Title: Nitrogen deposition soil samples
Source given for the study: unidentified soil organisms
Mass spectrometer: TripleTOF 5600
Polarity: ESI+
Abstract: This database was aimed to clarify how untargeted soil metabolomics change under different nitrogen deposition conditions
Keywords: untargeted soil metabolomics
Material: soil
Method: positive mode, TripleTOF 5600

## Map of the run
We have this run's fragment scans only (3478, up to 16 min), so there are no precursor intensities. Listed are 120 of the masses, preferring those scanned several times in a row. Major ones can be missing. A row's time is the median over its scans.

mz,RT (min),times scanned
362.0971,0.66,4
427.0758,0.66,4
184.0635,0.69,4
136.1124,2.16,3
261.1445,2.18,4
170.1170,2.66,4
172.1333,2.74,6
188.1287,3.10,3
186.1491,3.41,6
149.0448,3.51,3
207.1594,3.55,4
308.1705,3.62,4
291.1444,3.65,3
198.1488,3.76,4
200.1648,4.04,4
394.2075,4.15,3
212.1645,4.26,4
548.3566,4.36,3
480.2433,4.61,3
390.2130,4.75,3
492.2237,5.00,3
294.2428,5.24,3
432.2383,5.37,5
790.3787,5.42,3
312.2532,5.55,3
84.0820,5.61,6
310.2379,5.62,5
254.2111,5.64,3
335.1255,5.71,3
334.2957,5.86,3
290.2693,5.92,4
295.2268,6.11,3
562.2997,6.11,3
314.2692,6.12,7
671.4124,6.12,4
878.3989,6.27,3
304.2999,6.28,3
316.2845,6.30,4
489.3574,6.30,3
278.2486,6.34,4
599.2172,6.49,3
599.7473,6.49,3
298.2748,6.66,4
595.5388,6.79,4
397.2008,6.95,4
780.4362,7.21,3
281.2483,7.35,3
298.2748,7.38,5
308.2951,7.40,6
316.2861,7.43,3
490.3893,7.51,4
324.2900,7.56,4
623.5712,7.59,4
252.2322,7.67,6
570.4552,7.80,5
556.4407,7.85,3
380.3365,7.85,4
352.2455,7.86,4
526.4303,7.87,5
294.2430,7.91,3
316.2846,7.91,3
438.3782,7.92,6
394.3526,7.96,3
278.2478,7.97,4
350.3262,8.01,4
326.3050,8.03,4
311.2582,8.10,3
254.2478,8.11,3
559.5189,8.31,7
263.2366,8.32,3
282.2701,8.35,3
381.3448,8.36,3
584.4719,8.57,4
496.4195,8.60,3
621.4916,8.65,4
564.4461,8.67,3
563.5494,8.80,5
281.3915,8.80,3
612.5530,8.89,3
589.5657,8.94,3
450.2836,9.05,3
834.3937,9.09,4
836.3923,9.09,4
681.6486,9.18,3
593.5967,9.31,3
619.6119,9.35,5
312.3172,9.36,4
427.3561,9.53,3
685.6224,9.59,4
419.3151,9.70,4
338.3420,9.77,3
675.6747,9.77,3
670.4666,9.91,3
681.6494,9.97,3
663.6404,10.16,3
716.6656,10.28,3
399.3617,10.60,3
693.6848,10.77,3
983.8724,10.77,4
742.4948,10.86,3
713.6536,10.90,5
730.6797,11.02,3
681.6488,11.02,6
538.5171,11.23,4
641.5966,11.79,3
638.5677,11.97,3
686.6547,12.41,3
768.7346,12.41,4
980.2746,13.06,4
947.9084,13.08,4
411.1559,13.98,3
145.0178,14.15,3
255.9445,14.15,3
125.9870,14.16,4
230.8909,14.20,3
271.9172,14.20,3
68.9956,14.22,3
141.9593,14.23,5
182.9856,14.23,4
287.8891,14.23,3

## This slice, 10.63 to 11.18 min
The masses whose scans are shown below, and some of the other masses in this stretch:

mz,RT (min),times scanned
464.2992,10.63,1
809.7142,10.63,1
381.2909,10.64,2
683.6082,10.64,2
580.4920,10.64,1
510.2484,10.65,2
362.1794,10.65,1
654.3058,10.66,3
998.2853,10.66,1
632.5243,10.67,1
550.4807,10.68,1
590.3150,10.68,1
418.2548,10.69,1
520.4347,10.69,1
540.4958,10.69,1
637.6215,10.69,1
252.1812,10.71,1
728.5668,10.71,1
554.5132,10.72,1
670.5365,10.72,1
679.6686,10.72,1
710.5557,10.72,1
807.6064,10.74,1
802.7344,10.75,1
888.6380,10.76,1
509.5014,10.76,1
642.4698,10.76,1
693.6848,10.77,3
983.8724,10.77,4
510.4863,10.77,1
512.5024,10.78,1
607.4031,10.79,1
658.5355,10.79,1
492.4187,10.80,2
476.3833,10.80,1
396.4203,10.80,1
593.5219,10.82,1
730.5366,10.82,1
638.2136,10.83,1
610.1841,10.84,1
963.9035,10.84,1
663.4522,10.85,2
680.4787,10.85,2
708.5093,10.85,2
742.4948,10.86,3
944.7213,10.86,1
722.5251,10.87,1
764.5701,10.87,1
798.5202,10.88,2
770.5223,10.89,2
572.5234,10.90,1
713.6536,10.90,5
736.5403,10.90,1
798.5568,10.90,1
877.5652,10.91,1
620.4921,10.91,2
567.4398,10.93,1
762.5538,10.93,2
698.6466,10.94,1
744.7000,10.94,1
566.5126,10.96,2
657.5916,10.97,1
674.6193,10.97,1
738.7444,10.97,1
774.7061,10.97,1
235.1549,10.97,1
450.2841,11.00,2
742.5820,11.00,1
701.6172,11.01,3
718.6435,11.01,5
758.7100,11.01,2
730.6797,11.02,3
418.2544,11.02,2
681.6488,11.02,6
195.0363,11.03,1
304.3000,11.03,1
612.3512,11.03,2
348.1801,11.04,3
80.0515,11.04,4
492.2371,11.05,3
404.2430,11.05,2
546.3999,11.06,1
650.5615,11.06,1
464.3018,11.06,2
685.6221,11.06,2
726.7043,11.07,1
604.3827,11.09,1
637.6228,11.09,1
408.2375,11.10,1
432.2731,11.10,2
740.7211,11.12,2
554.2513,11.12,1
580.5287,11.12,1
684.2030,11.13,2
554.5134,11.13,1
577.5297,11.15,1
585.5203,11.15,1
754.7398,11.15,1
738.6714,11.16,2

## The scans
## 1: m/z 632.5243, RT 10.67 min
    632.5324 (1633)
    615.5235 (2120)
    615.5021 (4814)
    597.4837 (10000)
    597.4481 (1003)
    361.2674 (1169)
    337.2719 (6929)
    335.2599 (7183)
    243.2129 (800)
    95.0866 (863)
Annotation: Composition C39H70NO5+; not identified further. Estimated probability 1.00. Class: Glycerolipids.
Annotated peaks: 632.5324: precursor; 615.5021: C39H67O5+; 597.4837: C39H65O4+; 337.2719: C21H37O3+; 335.2599: C21H35O3+; 243.2129: C18H27+; 95.0866: C7H11+

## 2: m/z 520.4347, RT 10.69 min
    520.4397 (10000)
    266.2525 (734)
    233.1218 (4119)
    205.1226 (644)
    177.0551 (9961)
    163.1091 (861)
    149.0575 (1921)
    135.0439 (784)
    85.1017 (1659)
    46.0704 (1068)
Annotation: Ion C32H58NO4+, likely [M+NH4]+ of C32H54O4; structure open. Estimated probability 0.91.
Annotated peaks: 520.4397: precursor; 205.1226: C13H17O2+; 177.0551: C10H9O3+; 135.0439: C8H7O2+; 85.1017: C6H13+

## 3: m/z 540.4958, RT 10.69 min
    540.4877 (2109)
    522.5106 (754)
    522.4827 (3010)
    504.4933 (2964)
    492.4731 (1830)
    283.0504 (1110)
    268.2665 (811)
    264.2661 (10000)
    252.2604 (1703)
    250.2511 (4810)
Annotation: Ion formula probably C33H66NO4+. Estimated probability 0.80.
Annotated peaks: 492.4731: C32H62NO2+; 268.2665: C17H34NO+; 264.2661: C18H34N+; 250.2511: C17H32N+

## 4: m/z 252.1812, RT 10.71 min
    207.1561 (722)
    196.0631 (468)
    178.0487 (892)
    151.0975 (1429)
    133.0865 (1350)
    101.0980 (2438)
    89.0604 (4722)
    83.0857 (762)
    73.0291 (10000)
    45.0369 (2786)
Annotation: Tentatively 2-[2-(2-butoxyethoxy)ethoxy]ethyl formate, CCCCOCCOCCOCCOC=O (C11H22O5, [M+NH4]+). Estimated probability 0.53. Class: Carboxylic acids and derivatives.
Annotated peaks: 151.0975: C6H15O4+; 133.0865: C6H13O3+; 89.0604: C4H9O2+; 83.0857: C6H11+; 73.0291: C3H5O2+
Ranked candidates for C11H22O5 [M+NH4]+: 2-[2-(2-butoxyethoxy)ethoxy]ethyl formate, CCCCOCCOCCOCCOC=O, p=0.53; something else, p=0.47

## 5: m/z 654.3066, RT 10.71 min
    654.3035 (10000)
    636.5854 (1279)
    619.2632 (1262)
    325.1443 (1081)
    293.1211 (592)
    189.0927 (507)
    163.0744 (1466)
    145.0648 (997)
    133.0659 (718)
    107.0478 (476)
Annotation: Formula: undetermined. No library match.

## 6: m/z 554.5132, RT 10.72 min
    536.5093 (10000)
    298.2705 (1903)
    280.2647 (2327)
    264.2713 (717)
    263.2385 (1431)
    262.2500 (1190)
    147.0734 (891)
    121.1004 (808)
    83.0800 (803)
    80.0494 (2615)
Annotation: Ion C34H68NO4+, likely [M+H]+ of C34H67NO4; structure open. Estimated probability 0.89.
Annotated peaks: 536.5093: C34H66NO3+; 280.2647: C18H34NO+; 264.2713: C18H34N+; 263.2385: C18H31O+; 121.1004: C9H13+; 80.0494: C5H6N+

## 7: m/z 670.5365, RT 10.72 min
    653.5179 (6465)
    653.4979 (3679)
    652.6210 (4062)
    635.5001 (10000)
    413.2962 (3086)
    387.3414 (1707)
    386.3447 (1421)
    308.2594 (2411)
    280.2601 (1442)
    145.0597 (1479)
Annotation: Tentatively CC(C)CCCCCCCC=CCCC(=O)OC(CCCCCCCCCCCC(C)C)CC(=O)NCC(=O)NC(CO)C(=O)O or a related isomer (C37H68N2O7, [M+NH4]+).

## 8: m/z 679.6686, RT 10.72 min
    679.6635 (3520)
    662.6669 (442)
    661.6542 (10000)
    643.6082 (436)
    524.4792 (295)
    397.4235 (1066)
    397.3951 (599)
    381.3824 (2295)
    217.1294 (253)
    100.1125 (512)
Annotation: Ion formula probably C43H87N2O3+. Estimated probability 0.53.
Annotated peaks: 661.6542: C43H85N2O2+; 381.3824: C24H49N2O+; 100.1125: C6H14N+

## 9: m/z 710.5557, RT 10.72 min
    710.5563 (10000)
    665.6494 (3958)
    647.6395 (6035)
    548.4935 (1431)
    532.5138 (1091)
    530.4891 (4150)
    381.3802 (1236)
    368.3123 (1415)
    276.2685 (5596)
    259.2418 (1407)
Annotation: Composition C41H76NO8+; not identified further.

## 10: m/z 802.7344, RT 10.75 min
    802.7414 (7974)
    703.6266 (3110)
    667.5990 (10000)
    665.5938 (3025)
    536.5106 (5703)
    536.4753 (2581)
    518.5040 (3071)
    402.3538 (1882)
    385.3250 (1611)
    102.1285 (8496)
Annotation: Small ions: 102.1285 C6H16N+. Formula: undetermined. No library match.

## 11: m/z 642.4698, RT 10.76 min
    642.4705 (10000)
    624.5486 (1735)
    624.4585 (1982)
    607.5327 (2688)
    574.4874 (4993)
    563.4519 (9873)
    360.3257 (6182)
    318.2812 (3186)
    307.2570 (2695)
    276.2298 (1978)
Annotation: Ion formula probably C34H69NNaO6S+. This ion alone may not settle the call. Estimated probability 0.60.
Annotated peaks: 642.4705: precursor; 624.4585: C34H67NNaO5S+; 574.4874: C33H68NO4S+; 360.3257: C22H43NNaO+

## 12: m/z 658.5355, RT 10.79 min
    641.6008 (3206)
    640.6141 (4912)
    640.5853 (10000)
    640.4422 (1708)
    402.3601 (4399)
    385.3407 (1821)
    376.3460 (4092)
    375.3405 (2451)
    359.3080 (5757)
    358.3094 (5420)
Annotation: Ion formula probably C41H72NO5+. This scan alone may not settle the call. Much of the strong signal is not assigned to this ion.

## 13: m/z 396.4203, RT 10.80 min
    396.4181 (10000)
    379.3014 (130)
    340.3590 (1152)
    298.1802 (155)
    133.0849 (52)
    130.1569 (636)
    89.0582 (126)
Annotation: Ion C26H54NO+, likely [M+H]+ of C26H53NO; structure open. Estimated probability 0.88. Class: Fatty Acyls. This scan alone may not settle the call.
Annotated peaks: 396.4181: precursor; 340.3590: C22H46NO+
Ranked candidates for C26H53NO [M+H]+: N,N-dibutyloctadecanamide, CCCCCCCCCCCCCCCCCC(=O)N(CCCC)CCCC, p=0.21; N,N-bis(2-methylpropyl)octadecanamide, CCCCCCCCCCCCCCCCCC(=O)N(CC(C)C)CC(C)C, p=0.19; N,N-di(butan-2-yl)octadecanamide, CCCCCCCCCCCCCCCCCC(=O)N(C(C)CC)C(C)CC, p=0.04; something else, p=0.56

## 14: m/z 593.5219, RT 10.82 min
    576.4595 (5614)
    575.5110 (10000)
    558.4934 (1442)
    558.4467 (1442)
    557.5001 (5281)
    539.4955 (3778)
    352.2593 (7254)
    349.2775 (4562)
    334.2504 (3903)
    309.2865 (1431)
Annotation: Mass differences fit H2O to 575.5110, 2 H2O to 557.5001. Formula: undetermined. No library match.

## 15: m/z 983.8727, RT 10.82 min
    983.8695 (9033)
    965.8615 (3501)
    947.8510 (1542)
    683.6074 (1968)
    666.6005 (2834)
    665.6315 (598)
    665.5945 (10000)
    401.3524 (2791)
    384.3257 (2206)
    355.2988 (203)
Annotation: Mass differences fit H2O to 965.8615, 2 H2O to 947.8510. Formula: undetermined. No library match.

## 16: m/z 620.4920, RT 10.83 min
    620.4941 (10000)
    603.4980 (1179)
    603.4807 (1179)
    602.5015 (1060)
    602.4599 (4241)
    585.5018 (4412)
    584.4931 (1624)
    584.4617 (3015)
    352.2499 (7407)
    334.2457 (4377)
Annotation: Ion formula probably C37H66NO6+. This scan alone may not settle the call. Estimated probability 0.71.
Annotated peaks: 620.4941: precursor; 584.4617: C37H62NO4+; 352.2499: C20H34NO4+

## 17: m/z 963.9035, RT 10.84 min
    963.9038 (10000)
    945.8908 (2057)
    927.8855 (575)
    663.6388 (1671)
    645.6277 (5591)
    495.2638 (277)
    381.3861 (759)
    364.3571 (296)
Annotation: Mass differences fit H2O to 945.8908, 2 H2O to 927.8855. Formula: undetermined. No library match.

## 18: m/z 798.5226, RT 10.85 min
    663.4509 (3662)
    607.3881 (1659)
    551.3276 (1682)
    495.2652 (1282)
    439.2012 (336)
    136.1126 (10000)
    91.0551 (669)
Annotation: Ion formula probably C41H78NNaO10P+. This ion alone may not settle the call. Estimated probability 0.66.
Annotated peaks: 551.3276: C25H53NaO9P+; 495.2652: C21H45NaO9P+; 136.1126: C9H14N+; 91.0551: C7H7+

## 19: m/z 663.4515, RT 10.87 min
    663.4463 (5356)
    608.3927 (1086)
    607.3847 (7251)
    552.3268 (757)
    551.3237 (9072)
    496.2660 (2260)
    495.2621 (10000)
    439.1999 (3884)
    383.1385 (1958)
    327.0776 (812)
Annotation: Formula only (level 4): C42H63O4P, [M+H]+.
Annotated peaks: 551.3237: C34H48O4P+; 495.2621: C30H40O4P+; 439.1999: C26H32O4P+; 383.1385: C22H24O4P+

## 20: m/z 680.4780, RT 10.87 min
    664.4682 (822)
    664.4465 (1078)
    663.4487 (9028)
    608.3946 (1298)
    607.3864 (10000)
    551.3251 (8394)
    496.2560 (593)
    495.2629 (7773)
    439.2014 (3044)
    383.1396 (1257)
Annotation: Comes out with scan 19, and the two masses fit one molecule, C42H63O4P, as [M+H]+ there and [M+NH4]+ here. [M+NH4]+ of C42H63O4P, probably Tris(2,4-di-tert-butylphenyl)phosphate, CC(C)(C)c1ccc(OP(=O)(Oc2ccc(C(C)(C)C)cc2C(C)(C)C)Oc2ccc(C(C)(C)C)cc2C(C)(C)C)c(C(C)(C)C)c1. Estimated probability 0.71. Class: Organic phosphoric acids and derivatives.
Annotated peaks: 664.4465: C41H63NO4P+; 663.4487: C42H64O4P+; 607.3864: C38H56O4P+; 551.3251: C34H48O4P+; 495.2629: C30H40O4P+; 439.2014: C26H32O4P+; 383.1396: C22H24O4P+
Ranked candidates for C42H63O4P [M+NH4]+: Tris(2,4-di-tert-butylphenyl)phosphate, CC(C)(C)c1ccc(OP(=O)(Oc2ccc(C(C)(C)C)cc2C(C)(C)C)Oc2ccc(C(C)(C)C)cc2C(C)(C)C)c(C(C)(C)C)c1, p=0.71; tris(3,5-ditert-butylphenyl) phosphate, CC(C)(C)c1cc(OP(=O)(Oc2cc(C(C)(C)C)cc(C(C)(C)C)c2)Oc2cc(C(C)(C)C)cc(C(C)(C)C)c2)cc(C(C)(C)C)c1, p=0.04; something else, p=0.25

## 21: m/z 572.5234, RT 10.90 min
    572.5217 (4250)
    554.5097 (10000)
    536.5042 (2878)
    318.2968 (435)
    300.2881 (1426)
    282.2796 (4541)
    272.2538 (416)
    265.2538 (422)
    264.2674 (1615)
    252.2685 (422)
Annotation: A weak lead: Cer 34:0;O4, C34H69NO5, [M+H]+. Estimated probability 0.55.
Annotated peaks: 572.5217: precursor; 554.5097: C34H68NO4+; 536.5042: C34H66NO3+; 300.2881: C18H38NO2+; 282.2796: C18H36NO+; 265.2538: C18H33O+; 264.2674: C18H34N+; 252.2685: C17H34N+

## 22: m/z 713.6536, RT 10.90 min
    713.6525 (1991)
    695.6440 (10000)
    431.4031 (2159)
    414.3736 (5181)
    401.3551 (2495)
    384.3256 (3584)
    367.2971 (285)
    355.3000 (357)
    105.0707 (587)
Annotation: Ion formula probably C46H85N2O3+. Estimated probability 0.65.
Annotated peaks: 713.6525: precursor; 695.6440: C46H83N2O2+; 431.4031: C28H51N2O+; 414.3736: C28H48NO+; 401.3551: C26H45N2O+; 384.3256: C26H42NO+; 105.0707: C8H9+

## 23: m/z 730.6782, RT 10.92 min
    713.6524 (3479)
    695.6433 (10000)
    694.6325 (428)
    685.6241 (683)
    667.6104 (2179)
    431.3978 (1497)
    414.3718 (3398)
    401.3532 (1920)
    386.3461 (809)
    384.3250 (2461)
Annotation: Mass differences fit NH3 to 713.6524, H2O + NH3 to 695.6433. Tentative formulas, best first: C46H88N3O3+, score 0.32. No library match.

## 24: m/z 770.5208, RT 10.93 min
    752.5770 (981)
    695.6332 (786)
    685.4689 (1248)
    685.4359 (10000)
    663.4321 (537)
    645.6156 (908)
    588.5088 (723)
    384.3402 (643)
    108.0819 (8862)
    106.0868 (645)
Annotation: Small ions: 108.0819 C7H10N+, 106.0868 C4H12NO2+. Formula: undetermined. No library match.

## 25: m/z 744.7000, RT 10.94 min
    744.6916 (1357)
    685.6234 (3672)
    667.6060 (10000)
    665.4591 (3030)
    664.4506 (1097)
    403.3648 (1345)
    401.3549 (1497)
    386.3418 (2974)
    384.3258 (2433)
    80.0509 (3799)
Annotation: Mass differences fit C3H9N to 685.6234. Small ions: 80.0509 C5H6N+. Formula: undetermined. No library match.

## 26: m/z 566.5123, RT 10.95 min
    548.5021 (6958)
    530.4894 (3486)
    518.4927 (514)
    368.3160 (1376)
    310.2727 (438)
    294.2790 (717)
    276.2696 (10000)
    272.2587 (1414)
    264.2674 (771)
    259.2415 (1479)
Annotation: Ion C35H68NO4+, likely [M+H]+ of C35H67NO4; structure open. Estimated probability 0.99. Class: Sphingolipids.
Annotated peaks: 548.5021: C35H66NO3+; 530.4894: C35H64NO2+; 518.4927: C34H64NO2+; 368.3160: C22H42NO3+; 310.2727: C19H36NO2+; 294.2790: C19H36NO+; 276.2696: C19H34N+; 272.2587: C16H34NO2+; 264.2674: C18H34N+; 259.2415: C19H31+

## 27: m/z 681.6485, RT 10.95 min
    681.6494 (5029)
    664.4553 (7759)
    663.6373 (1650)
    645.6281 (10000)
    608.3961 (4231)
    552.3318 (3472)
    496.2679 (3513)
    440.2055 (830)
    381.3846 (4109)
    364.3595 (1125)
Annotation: Composition C42H85N2O4+; not identified further. This scan alone may not settle the call.

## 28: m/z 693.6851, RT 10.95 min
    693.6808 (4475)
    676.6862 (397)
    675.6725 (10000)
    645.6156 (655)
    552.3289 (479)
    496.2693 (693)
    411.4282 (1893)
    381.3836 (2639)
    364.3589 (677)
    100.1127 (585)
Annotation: Ion formula probably C44H89N2O3+. Estimated probability 0.68.
Annotated peaks: 693.6808: precursor; 675.6725: C44H87N2O2+; 411.4282: C26H55N2O+; 381.3836: C24H49N2O+; 364.3589: C24H46NO+; 100.1127: C6H14N+

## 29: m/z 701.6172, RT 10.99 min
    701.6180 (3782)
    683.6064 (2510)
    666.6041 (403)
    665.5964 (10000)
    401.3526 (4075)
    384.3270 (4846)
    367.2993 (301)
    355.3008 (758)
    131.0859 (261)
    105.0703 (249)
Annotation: Tentatively CCCCCCC(O)CCCCCCCCCCC(=O)NCc1cccc(CNC(=O)CCCCCCCCCCC(O)CCCCCC)c1 or a related isomer (C44H80N2O4, [M+H]+). Estimated probability 0.55. Class: Fatty Acyls.
Annotated peaks: 701.6180: precursor; 683.6064: C44H79N2O3+; 665.5964: C44H77N2O2+; 401.3526: C26H45N2O+; 384.3270: C26H42NO+; 355.3008: C25H39O+

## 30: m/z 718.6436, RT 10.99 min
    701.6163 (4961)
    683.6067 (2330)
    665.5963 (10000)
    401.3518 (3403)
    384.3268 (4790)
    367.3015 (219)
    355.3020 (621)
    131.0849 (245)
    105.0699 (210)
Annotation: Ion C44H84N3O4+, likely [M+NH4]+ of C44H80N2O4; structure open. Estimated probability 0.72.
Annotated peaks: 701.6163: C44H81N2O4+; 683.6067: C44H79N2O3+; 665.5963: C44H77N2O2+; 401.3518: C26H45N2O+; 384.3268: C26H42NO+; 355.3020: C25H39O+

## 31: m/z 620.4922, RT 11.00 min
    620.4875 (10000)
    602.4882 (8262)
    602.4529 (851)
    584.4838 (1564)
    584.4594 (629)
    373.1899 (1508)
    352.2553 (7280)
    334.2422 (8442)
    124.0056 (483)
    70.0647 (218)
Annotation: Ion C34H70NO6S+, likely [M+H]+ of C34H69NO6S; structure open. Estimated probability 0.90. Class: Fatty Acyls. This scan alone may not settle the call.
Annotated peaks: 620.4875: precursor; 602.4882: C34H68NO5S+; 584.4838: C34H66NO6+; 352.2553: C17H38NO4S+; 334.2422: C17H36NO3S+; 124.0056: C2H6NO3S+

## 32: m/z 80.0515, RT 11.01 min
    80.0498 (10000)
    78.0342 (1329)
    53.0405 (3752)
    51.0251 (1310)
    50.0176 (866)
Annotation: Composition C5H6N+; not identified further.

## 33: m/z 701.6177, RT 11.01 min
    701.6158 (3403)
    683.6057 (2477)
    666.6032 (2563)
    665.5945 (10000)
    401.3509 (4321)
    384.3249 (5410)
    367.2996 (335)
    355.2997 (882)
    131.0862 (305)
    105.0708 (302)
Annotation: Tentatively CCCCCCC(O)CCCCCCCCCCC(=O)NCc1cccc(CNC(=O)CCCCCCCCCCC(O)CCCCCC)c1 or a related isomer (C44H80N2O4, [M+H]+). Estimated probability 0.55. Class: Fatty Acyls.
Annotated peaks: 701.6158: precursor; 683.6057: C44H79N2O3+; 665.5945: C44H77N2O2+; 401.3509: C26H45N2O+; 384.3249: C26H42NO+; 355.2997: C25H39O+

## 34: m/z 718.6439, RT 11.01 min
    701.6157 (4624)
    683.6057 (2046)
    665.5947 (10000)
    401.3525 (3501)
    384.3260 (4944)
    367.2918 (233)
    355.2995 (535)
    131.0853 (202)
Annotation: Ion C44H84N3O4+, likely [M+NH4]+ of C44H80N2O4; structure open. Estimated probability 0.72.
Annotated peaks: 701.6157: C44H81N2O4+; 683.6057: C44H79N2O3+; 665.5947: C44H77N2O2+; 401.3525: C26H45N2O+

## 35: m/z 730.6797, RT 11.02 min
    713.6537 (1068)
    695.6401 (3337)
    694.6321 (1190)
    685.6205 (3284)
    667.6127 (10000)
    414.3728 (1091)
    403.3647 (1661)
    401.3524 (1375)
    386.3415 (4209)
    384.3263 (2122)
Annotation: Mass differences fit NH3 to 713.6537, H2O + NH3 to 695.6401, C2H7N to 685.6205. Tentative formulas, best first: C46H88N3O3+, score 0.17. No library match.

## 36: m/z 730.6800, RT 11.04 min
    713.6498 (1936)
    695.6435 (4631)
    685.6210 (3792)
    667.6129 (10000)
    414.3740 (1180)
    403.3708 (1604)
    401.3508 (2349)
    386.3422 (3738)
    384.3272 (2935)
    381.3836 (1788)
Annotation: Mass differences fit NH3 to 713.6498, H2O + NH3 to 695.6435, C2H7N to 685.6210. Tentative formulas, best first: C46H88N3O3+, score 0.19. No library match.

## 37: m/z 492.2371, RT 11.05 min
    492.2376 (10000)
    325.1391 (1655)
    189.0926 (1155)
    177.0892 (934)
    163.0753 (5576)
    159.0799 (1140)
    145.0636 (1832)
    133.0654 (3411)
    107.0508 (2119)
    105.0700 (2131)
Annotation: Ion C29H34NO6+, likely [M+NH4]+ of C29H30O6; structure open. Estimated probability 0.94.
Annotated peaks: 492.2376: precursor; 189.0926: C12H13O2+; 163.0753: C10H11O2+; 159.0799: C11H11O+; 145.0636: C10H9O+; 133.0654: C9H9O+; 107.0508: C7H7O+; 105.0700: C8H9+
Ranked candidates for C29H30O6 [M+NH4]+: c1ccc(OCC2CO2)c(Cc2cccc(Cc3ccccc3OCC3CO3)c2OCC2CO2)c1, p=0.09; CC(c1ccc(OCC2CO2)cc1)(c1ccc(OCC2CO2)cc1)c1ccc(OCC2CO2)cc1, p=0.06; c1cc(OCC2CO2)ccc1Cc1ccc(Cc2ccc(OCC3CO3)cc2)c(OCC2CO2)c1, p=0.04; something else, p=0.81

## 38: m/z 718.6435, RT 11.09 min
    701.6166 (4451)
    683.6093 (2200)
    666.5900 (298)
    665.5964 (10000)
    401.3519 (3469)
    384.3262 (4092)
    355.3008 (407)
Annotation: Ion C44H84N3O4+, likely [M+NH4]+ of C44H80N2O4; structure open. Estimated probability 0.72.
Annotated peaks: 701.6166: C44H81N2O4+; 683.6093: C44H79N2O3+; 665.5964: C44H77N2O2+; 401.3519: C26H45N2O+; 355.3008: C25H39O+

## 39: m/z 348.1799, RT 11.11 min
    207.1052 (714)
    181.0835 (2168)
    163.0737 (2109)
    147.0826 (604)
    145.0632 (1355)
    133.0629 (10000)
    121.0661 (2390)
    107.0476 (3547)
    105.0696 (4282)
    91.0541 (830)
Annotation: Ion formula probably C19H26NO5+. This ion alone may not settle the call. Much of the strong signal is not assigned to this ion.

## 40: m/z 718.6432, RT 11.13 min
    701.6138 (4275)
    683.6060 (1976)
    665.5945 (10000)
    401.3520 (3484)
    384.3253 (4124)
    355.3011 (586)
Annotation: Ion C44H84N3O4+, likely [M+NH4]+ of C44H80N2O4; structure open. Estimated probability 0.72.
Annotated peaks: 701.6138: C44H81N2O4+; 683.6060: C44H79N2O3+; 665.5945: C44H77N2O2+; 401.3520: C26H45N2O+; 355.3011: C25H39O+

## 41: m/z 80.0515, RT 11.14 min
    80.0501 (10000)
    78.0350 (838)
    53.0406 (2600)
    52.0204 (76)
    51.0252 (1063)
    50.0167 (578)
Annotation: Composition C5H6N+; not identified further.

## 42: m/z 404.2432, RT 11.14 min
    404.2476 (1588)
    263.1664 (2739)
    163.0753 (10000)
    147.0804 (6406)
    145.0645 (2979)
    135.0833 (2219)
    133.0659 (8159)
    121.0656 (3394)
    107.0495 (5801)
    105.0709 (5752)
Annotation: Ion C23H34NO5+, likely [M+H]+ of C23H33NO5; structure open. Estimated probability 0.88.
Annotated peaks: 404.2476: precursor; 263.1664: C16H23O3+; 163.0753: C10H11O2+; 147.0804: C10H11O+; 145.0645: C10H9O+; 133.0659: C9H9O+; 121.0656: C8H9O+; 107.0495: C7H7O+; 105.0709: C8H9+

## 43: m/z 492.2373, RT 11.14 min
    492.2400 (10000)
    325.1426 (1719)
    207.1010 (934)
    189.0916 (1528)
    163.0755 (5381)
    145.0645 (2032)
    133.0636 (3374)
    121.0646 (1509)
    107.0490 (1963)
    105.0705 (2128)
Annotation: Ion C29H34NO6+, likely [M+NH4]+ of C29H30O6; structure open. Estimated probability 0.94.
Annotated peaks: 492.2400: precursor; 325.1426: C20H21O4+; 207.1010: C12H15O3+; 189.0916: C12H13O2+; 163.0755: C10H11O2+; 145.0645: C10H9O+; 133.0636: C9H9O+; 121.0646: C8H9O+; 107.0490: C7H7O+; 105.0705: C8H9+
Ranked candidates for C29H30O6 [M+NH4]+: c1ccc(OCC2CO2)c(Cc2cccc(Cc3ccccc3OCC3CO3)c2OCC2CO2)c1, p=0.09; CC(c1ccc(OCC2CO2)cc1)(c1ccc(OCC2CO2)cc1)c1ccc(OCC2CO2)cc1, p=0.06; c1cc(OCC2CO2)ccc1Cc1ccc(Cc2ccc(OCC3CO3)cc2)c(OCC2CO2)c1, p=0.04; something else, p=0.81

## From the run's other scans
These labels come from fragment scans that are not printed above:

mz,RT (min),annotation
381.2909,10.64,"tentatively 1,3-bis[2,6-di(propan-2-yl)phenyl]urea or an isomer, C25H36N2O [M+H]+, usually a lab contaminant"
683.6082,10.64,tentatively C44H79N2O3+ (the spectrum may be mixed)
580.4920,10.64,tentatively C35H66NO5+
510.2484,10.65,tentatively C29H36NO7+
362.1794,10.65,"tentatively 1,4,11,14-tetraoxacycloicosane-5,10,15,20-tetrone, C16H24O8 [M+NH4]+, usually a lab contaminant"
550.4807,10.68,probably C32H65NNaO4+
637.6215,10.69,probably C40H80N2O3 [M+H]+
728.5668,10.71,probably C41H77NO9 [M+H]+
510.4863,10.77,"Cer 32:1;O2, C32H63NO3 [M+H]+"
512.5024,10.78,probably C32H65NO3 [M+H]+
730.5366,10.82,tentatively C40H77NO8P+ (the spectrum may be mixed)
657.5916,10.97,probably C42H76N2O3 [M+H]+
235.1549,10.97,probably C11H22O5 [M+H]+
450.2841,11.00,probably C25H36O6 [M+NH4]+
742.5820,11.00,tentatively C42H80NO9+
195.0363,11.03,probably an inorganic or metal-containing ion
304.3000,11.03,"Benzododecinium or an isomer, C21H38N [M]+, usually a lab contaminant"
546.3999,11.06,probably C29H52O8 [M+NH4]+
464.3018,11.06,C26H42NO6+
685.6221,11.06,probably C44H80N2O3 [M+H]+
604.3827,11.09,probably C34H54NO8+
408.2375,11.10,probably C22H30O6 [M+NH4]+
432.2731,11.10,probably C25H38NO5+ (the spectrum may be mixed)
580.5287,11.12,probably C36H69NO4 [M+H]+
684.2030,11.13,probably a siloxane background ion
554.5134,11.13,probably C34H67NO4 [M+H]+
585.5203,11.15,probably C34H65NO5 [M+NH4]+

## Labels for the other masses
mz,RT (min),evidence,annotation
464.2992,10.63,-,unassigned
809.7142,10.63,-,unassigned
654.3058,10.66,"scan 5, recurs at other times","unassigned (perhaps background, or a peak's tail)"
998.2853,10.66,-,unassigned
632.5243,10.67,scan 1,C39H70NO5+
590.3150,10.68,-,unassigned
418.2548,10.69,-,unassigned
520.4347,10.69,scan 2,probably C32H54O4 [M+NH4]+
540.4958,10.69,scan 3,tentatively C33H66NO4+
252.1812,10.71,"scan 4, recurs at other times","tentatively 2-[2-(2-butoxyethoxy)ethoxy]ethyl formate, C11H22O5 [M+NH4]+, usually a lab contaminant (perhaps background, or a peak's tail)"
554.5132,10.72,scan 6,probably C34H67NO4 [M+H]+
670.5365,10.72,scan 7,"tentatively CC(C)CCCCCCCC=CCCC(=O)OC(CCCCCCCCCCCC(C)C)CC(=O)NCC(=O)NC(CO)C(=O)O or an isomer, C37H68N2O7 [M+NH4]+"
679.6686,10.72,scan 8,tentatively C43H87N2O3+
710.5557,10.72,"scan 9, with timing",probably [M+H-H2O]+ of the molecule that gives 728.5668 (C41H77NO9)
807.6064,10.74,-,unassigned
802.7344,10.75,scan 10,unassigned
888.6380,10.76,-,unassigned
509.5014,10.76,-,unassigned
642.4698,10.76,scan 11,tentatively C34H69NNaO6S+
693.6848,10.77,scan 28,tentatively C44H89N2O3+
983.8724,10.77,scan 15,unassigned
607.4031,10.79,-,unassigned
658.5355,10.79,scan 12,tentatively C41H72NO5+ (the spectrum may be mixed)
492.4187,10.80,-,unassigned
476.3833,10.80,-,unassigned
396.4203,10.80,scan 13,probably C26H53NO [M+H]+
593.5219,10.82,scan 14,unassigned
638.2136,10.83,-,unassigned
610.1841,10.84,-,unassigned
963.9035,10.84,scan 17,unassigned
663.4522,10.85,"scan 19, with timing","probably [M+H]+ of the molecule that gives 680.4787 (likely Tris(2,4-di-tert-butylphenyl)phosphate), usually a lab contaminant"
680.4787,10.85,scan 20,"likely Tris(2,4-di-tert-butylphenyl)phosphate, C42H63O4P [M+NH4]+, usually a lab contaminant"
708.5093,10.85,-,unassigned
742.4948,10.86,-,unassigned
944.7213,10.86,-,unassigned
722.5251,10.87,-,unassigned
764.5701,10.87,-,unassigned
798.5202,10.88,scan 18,tentatively C41H78NNaO10P+
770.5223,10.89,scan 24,unassigned
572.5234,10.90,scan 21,"tentatively Cer 34:0;O4, C34H69NO5 [M+H]+"
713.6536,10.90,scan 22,tentatively C46H85N2O3+
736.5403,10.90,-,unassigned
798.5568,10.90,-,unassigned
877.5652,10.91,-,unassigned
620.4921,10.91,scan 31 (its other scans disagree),probably C34H69NO6S [M+H]+
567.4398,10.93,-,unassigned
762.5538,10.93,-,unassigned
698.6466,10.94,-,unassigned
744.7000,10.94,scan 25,unassigned
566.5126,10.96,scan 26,probably C35H67NO4 [M+H]+
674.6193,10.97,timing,probably [M+NH4]+ of the molecule that gives 657.5916 (C42H76N2O3)
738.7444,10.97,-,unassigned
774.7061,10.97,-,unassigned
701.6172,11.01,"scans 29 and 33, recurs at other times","tentatively CCCCCCC(O)CCCCCCCCCCC(=O)NCc1cccc(CNC(=O)CCCCCCCCCCC(O)CCCCCC)c1 or an isomer, C44H80N2O4 [M+H]+, usually a lab contaminant (perhaps background, or a peak's tail)"
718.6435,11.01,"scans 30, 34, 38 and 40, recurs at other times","probably C44H80N2O4 [M+NH4]+ (perhaps background, or a peak's tail)"
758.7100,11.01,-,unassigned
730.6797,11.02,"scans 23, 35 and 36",unassigned
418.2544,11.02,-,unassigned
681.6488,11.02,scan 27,probably C42H85N2O4+
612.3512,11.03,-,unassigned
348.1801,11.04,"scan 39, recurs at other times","tentatively C19H26NO5+ (the spectrum may be mixed) (perhaps background, or a peak's tail)"
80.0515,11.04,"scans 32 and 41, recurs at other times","probably C5H6N+ (perhaps background, or a peak's tail)"
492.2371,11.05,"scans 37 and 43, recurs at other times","probably C29H30O6 [M+NH4]+ (perhaps background, or a peak's tail)"
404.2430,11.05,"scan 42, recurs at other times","probably C23H33NO5 [M+H]+ (perhaps background, or a peak's tail)"
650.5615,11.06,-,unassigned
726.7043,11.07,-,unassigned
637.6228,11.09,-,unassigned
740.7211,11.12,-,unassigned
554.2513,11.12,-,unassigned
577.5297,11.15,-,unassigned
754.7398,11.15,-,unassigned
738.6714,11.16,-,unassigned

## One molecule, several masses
- At 10.71 min, 2 masses probably come from one molecule, C41H77NO9: 728.5668 [M+H]+ and 710.5557 [M+H-H2O]+.
- At 10.85 min, 2 masses probably come from one molecule, likely Tris(2,4-di-tert-butylphenyl)phosphate (C42H63O4P), usually a lab contaminant: 680.4787 [M+NH4]+ and 663.4522 [M+H]+.
- At 10.97 min, 2 masses probably come from one molecule, C42H76N2O3: 657.5916 [M+H]+ and 674.6193 [M+NH4]+.